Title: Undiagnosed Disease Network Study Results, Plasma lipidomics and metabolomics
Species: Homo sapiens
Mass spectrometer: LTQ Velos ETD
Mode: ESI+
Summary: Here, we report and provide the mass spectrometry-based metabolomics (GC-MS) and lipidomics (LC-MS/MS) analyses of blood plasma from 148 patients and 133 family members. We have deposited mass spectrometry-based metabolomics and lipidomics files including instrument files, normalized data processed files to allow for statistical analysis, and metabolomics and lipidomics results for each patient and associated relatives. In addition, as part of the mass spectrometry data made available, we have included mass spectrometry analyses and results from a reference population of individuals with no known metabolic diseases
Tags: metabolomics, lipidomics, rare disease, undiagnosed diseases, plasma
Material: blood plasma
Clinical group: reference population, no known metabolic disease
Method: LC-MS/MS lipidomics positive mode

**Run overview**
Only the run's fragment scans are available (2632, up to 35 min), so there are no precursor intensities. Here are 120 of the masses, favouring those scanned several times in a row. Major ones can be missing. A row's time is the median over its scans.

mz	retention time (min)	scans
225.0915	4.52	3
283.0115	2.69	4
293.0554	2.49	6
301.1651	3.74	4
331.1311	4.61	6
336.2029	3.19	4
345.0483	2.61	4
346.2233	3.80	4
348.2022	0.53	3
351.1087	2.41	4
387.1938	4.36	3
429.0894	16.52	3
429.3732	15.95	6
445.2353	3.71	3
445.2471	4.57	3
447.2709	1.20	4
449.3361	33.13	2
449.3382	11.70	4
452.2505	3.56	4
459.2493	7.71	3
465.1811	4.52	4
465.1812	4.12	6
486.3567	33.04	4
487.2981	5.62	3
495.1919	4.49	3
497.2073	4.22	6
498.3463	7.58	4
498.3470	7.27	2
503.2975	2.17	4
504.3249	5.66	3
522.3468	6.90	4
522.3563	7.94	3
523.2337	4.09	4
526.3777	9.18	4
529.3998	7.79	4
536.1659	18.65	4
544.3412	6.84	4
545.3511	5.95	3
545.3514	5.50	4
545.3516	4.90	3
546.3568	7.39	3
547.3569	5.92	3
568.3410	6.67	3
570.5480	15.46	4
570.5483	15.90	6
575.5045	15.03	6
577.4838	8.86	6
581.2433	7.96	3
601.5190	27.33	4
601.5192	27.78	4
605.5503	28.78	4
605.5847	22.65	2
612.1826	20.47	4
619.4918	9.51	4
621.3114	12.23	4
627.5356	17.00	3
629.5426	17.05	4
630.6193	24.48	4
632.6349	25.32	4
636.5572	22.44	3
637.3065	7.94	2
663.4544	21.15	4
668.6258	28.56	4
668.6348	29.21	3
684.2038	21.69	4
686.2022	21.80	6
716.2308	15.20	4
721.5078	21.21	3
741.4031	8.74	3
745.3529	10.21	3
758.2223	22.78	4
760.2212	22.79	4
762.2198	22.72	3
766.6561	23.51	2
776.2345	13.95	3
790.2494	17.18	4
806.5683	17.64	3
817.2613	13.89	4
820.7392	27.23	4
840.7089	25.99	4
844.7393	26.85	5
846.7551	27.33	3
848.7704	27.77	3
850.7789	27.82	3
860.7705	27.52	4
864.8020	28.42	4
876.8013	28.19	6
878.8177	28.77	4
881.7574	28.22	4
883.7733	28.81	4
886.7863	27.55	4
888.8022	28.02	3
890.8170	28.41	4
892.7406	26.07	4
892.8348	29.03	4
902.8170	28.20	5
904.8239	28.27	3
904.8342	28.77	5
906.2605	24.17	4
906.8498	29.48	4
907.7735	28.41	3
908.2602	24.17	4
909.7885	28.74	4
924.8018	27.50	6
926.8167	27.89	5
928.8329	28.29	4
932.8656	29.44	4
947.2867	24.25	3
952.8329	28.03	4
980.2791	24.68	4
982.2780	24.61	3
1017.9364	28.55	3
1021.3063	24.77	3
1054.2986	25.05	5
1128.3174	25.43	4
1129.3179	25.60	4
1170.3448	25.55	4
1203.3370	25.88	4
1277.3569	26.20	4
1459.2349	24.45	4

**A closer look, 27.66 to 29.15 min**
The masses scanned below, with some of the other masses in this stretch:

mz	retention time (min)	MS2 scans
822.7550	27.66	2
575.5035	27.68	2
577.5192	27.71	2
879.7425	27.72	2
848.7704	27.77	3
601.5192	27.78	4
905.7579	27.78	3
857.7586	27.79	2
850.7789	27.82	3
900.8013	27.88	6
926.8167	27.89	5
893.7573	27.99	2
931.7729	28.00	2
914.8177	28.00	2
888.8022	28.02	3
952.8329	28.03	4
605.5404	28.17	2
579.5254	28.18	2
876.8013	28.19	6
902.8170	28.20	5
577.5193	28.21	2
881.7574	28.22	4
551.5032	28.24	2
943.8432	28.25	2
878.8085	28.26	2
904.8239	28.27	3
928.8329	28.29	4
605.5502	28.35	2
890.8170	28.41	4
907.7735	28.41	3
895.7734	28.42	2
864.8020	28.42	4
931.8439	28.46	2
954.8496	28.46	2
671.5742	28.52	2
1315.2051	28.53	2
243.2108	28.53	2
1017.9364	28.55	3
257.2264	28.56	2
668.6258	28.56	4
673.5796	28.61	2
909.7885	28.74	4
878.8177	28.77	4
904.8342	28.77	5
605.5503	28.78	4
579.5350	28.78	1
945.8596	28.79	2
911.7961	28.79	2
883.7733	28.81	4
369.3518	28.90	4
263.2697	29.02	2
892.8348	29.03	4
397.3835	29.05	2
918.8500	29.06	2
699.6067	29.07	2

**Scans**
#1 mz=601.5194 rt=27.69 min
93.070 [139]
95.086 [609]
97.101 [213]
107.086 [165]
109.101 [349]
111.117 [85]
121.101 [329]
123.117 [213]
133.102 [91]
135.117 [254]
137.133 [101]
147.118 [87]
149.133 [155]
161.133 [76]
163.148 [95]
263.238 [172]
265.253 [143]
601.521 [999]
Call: Ion formula probably C39H69O4+.
Annotated peaks: 601.521: C39H69O4+ precursor; 265.253: C18H33O+; 263.238: C18H31O+; 163.148: C12H19+; 161.133: C12H17+; 149.133: C11H17+; 147.118: C11H15+; 137.133: C10H17+; 135.117: C10H15+; 133.102: C10H13+; 123.117: C9H15+; 121.101: C9H13+; 111.117: C8H15+; 109.101: C8H13+; 107.086: C8H11+; 97.101: C7H13+; 95.086: C7H11+; 93.070: C7H9+

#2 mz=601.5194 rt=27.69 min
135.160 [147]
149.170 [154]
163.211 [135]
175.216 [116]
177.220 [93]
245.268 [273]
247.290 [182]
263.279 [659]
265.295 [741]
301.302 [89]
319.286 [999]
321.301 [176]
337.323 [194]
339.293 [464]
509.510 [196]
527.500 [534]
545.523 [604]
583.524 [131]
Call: Ion formula probably C39H69O4+.

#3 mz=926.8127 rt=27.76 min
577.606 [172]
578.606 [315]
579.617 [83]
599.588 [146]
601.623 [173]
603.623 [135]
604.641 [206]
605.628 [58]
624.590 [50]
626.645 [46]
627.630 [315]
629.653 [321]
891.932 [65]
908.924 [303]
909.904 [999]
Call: Ion formula probably C59H106NO6+. What was isolated is the M+2 isotope of that ion.

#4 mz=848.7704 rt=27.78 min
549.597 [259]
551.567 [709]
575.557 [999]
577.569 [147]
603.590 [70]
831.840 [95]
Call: Ion formula C53H102NO6+; adduct and structure open. A better scan would help confirm this.

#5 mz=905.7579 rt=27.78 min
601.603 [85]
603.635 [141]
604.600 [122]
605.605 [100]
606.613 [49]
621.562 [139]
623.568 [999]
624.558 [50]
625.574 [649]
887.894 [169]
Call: Ion formula probably C59H101O6+. A better scan would help confirm this.

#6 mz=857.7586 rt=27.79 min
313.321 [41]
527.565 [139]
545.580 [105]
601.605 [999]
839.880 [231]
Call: Ion formula probably C55H101O6+. Another ion of the same compound would help confirm this. Much of the strong signal is not assigned to this ion.

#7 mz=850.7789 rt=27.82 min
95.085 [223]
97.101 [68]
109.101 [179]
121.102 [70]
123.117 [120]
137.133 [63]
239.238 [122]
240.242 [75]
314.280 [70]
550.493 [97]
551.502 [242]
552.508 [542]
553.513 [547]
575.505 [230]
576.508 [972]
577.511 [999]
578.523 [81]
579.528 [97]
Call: Ion formula C53H102NO6+; adduct and structure open. What was isolated is the M+2 isotope of that ion.

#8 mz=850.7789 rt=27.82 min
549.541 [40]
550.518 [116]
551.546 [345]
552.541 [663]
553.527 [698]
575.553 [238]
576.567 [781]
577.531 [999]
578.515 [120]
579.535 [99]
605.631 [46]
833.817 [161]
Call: Ion formula probably C53H102NO6+. What was isolated is the M+2 isotope of that ion.

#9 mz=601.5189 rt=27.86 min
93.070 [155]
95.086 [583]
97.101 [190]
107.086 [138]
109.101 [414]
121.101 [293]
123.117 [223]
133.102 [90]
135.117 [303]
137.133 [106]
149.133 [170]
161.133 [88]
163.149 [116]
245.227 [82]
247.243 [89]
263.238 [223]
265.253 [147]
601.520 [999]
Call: Likely formula C39H70O5 ([M+H-H2O]+, ion C39H69O4+).
Annotated peaks: 601.520: C39H69O4+ precursor; 265.253: C18H33O+; 263.238: C18H31O+; 247.243: C18H31+; 245.227: C18H29+; 163.149: C12H19+; 161.133: C12H17+; 149.133: C11H17+; 137.133: C10H17+; 135.117: C10H15+; 133.102: C10H13+; 123.117: C9H15+; 121.101: C9H13+; 109.101: C8H13+; 107.086: C8H11+; 97.101: C7H13+; 95.086: C7H11+; 93.070: C7H9+

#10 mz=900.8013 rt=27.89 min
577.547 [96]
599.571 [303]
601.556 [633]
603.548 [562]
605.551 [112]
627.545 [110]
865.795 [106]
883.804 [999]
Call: Ion formula probably C57H106NO6+.
Annotated peaks: 883.804: C57H105NO5+•; 601.556: C40H73O3+

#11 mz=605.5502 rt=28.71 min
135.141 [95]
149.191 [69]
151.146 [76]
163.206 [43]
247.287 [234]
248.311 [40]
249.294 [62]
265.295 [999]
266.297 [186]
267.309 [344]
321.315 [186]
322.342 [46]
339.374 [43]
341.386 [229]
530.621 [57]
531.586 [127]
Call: Ion formula C39H73O4+; adduct and structure open. A better scan would help confirm this.

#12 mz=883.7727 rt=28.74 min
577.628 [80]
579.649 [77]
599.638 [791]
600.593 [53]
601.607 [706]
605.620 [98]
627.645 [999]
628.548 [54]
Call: Ion formula C55H104NaO6+; adduct and structure open. A better scan would help confirm this.

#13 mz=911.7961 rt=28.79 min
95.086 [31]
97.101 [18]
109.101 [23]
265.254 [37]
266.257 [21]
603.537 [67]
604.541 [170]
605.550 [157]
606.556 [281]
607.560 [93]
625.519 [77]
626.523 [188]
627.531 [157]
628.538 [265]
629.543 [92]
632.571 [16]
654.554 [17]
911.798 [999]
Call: Ion formula probably C57H106NaO6+.

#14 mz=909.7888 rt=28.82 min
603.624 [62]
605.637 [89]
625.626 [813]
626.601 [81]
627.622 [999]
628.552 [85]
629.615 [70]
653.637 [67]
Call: Ion formula C57H106NaO6+; adduct and structure open. A better scan would help confirm this.

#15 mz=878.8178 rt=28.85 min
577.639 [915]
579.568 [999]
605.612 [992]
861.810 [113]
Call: Ion formula probably C55H108NO6+. A better scan would help confirm this.

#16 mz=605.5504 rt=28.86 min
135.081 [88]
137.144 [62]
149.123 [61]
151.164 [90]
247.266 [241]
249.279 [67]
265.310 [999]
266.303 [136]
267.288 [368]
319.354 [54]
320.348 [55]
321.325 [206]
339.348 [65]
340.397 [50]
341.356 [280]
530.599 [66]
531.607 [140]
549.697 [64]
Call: Ion formula C39H73O4+; adduct and structure open. A better scan would help confirm this.

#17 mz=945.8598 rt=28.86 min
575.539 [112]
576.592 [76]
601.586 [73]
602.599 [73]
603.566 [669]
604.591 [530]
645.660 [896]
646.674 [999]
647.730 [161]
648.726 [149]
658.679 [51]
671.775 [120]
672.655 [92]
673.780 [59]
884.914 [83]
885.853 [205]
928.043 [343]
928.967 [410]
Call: Ion formula probably C59H113N2O6+. Another ion of the same compound would help confirm this.
Annotated peaks: 885.853: C58H111NO4+•; 603.566: C35H75N2O5+

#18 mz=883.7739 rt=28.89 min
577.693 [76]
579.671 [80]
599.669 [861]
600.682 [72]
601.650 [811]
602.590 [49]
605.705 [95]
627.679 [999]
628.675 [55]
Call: Ion formula C55H104NaO6+; adduct and structure open. A better scan would help confirm this.

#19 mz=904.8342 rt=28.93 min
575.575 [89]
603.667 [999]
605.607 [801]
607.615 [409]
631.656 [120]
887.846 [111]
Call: Ion formula probably C57H110NO6+.

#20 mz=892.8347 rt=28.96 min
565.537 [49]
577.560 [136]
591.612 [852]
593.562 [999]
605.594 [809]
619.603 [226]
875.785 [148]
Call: Ion formula probably C56H110NO6+.

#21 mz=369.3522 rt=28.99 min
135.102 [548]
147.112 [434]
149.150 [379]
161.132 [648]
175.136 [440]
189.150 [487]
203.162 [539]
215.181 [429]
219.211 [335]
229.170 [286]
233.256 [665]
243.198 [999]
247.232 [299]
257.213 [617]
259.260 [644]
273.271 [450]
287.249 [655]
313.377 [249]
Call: Ion formula probably C27H45+. Much of the strong signal is not assigned to this ion.

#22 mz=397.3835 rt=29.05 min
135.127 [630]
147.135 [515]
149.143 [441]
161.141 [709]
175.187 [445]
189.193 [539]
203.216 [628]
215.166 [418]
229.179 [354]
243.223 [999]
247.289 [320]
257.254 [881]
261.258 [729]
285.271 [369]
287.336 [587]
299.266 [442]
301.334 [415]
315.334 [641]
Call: Ion formula probably C29H49+. A better scan would help confirm this. Much of the strong signal is not assigned to this ion.

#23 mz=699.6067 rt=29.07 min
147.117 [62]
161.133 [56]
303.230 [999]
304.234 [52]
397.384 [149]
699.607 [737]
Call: Likely SE 29:1/18:2, CCCCCC=CCC=CCCCCCCCC(=O)OC1CCC2(C)C(=CCC3C2CCC2(C)C(C(C)CCC(CC)C(C)C)CCC32)C1 or a close isomer (C47H80O2, [M+Na]+).
Annotated peaks: 699.607: C47H80NaO2+ precursor; 397.384: C29H49+; 303.230: C18H32NaO2+; 161.133: C12H17+; 147.117: C11H15+

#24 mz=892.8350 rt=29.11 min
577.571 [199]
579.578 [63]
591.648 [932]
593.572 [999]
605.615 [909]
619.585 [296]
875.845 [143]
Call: Ion formula probably C56H110NO6+. A better scan would help confirm this.

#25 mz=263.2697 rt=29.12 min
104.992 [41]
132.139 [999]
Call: Ion formula probably C14H35N2O2+.
Annotated peaks: 132.139: C7H18NO+ (C7H17NO lost)

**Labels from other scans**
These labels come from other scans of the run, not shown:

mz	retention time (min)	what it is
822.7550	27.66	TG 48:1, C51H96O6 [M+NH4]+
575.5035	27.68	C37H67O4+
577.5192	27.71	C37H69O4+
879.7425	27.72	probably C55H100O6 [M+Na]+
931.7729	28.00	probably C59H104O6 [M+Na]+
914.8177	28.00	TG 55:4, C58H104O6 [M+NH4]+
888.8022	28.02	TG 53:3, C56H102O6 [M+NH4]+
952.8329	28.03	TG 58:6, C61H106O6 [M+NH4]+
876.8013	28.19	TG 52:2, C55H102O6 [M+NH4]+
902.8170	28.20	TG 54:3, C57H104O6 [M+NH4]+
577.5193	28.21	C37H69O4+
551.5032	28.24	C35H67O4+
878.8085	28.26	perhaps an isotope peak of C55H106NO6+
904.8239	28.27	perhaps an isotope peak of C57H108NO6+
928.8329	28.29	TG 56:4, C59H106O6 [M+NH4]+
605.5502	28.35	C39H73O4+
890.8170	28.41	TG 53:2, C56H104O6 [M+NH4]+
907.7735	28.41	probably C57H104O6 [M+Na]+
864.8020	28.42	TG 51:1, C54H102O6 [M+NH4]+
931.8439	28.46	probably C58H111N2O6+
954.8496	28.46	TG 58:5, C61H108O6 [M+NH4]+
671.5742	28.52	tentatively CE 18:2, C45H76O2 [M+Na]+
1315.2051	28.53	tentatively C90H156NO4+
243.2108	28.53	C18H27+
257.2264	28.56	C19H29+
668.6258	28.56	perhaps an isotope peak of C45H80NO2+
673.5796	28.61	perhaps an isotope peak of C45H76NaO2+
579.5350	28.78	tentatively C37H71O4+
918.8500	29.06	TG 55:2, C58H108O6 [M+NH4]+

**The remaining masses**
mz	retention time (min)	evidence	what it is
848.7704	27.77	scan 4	probably C53H102NO6+
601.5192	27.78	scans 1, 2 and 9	probably C39H70O5 [M+H-H2O]+
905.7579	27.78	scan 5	tentatively C59H101O6+
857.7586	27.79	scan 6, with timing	probably [M+H]+ of the molecule that gives 879.7425 (C55H100O6)
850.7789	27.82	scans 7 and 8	perhaps an isotope peak of C53H102NO6+
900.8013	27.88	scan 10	tentatively C57H106NO6+
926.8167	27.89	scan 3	perhaps an isotope peak of C59H106NO6+
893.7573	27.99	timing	probably [M+Na]+ of the molecule that gives 888.8022 (TG 53:3)
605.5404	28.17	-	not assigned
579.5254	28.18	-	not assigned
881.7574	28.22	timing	probably [M+Na]+ of the molecule that gives 876.8013 (TG 52:2)
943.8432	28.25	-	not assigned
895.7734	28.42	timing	probably [M+Na]+ of the molecule that gives 890.8170 (TG 53:2)
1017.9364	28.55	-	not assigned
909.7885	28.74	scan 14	probably C57H106NaO6+
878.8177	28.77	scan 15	tentatively C55H108NO6+
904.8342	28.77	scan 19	tentatively C57H110NO6+
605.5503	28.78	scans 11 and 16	probably C39H73O4+
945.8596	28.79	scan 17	tentatively C59H113N2O6+
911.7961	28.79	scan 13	perhaps an isotope peak of C57H106NaO6+
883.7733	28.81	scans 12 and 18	probably C55H104NaO6+
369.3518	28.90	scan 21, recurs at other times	tentatively C27H45+ (the spectrum may be mixed) (perhaps background, or a peak's tail)
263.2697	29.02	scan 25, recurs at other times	tentatively C14H35N2O2+ (perhaps background, or a peak's tail)
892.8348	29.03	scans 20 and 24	tentatively C56H110NO6+
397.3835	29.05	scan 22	tentatively C29H49+ (the spectrum may be mixed)
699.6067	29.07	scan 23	likely SE 29:1/18:2 or an isomer, C47H80O2 [M+Na]+

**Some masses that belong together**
- At 27.72 min, 2 masses probably come from one molecule, C55H100O6: 879.7425 [M+Na]+ and 857.7586 [M+H]+.
- At 28.02 min, 2 masses probably come from one molecule, TG 53:3 (C56H102O6): 888.8022 [M+NH4]+ and 893.7573 [M+Na]+.
- At 28.19 min, 2 masses probably come from one molecule, TG 52:2 (C55H102O6): 876.8013 [M+NH4]+ and 881.7574 [M+Na]+.
- At 28.41 min, 2 masses probably come from one molecule, TG 53:2 (C56H104O6): 890.8170 [M+NH4]+ and 895.7734 [M+Na]+.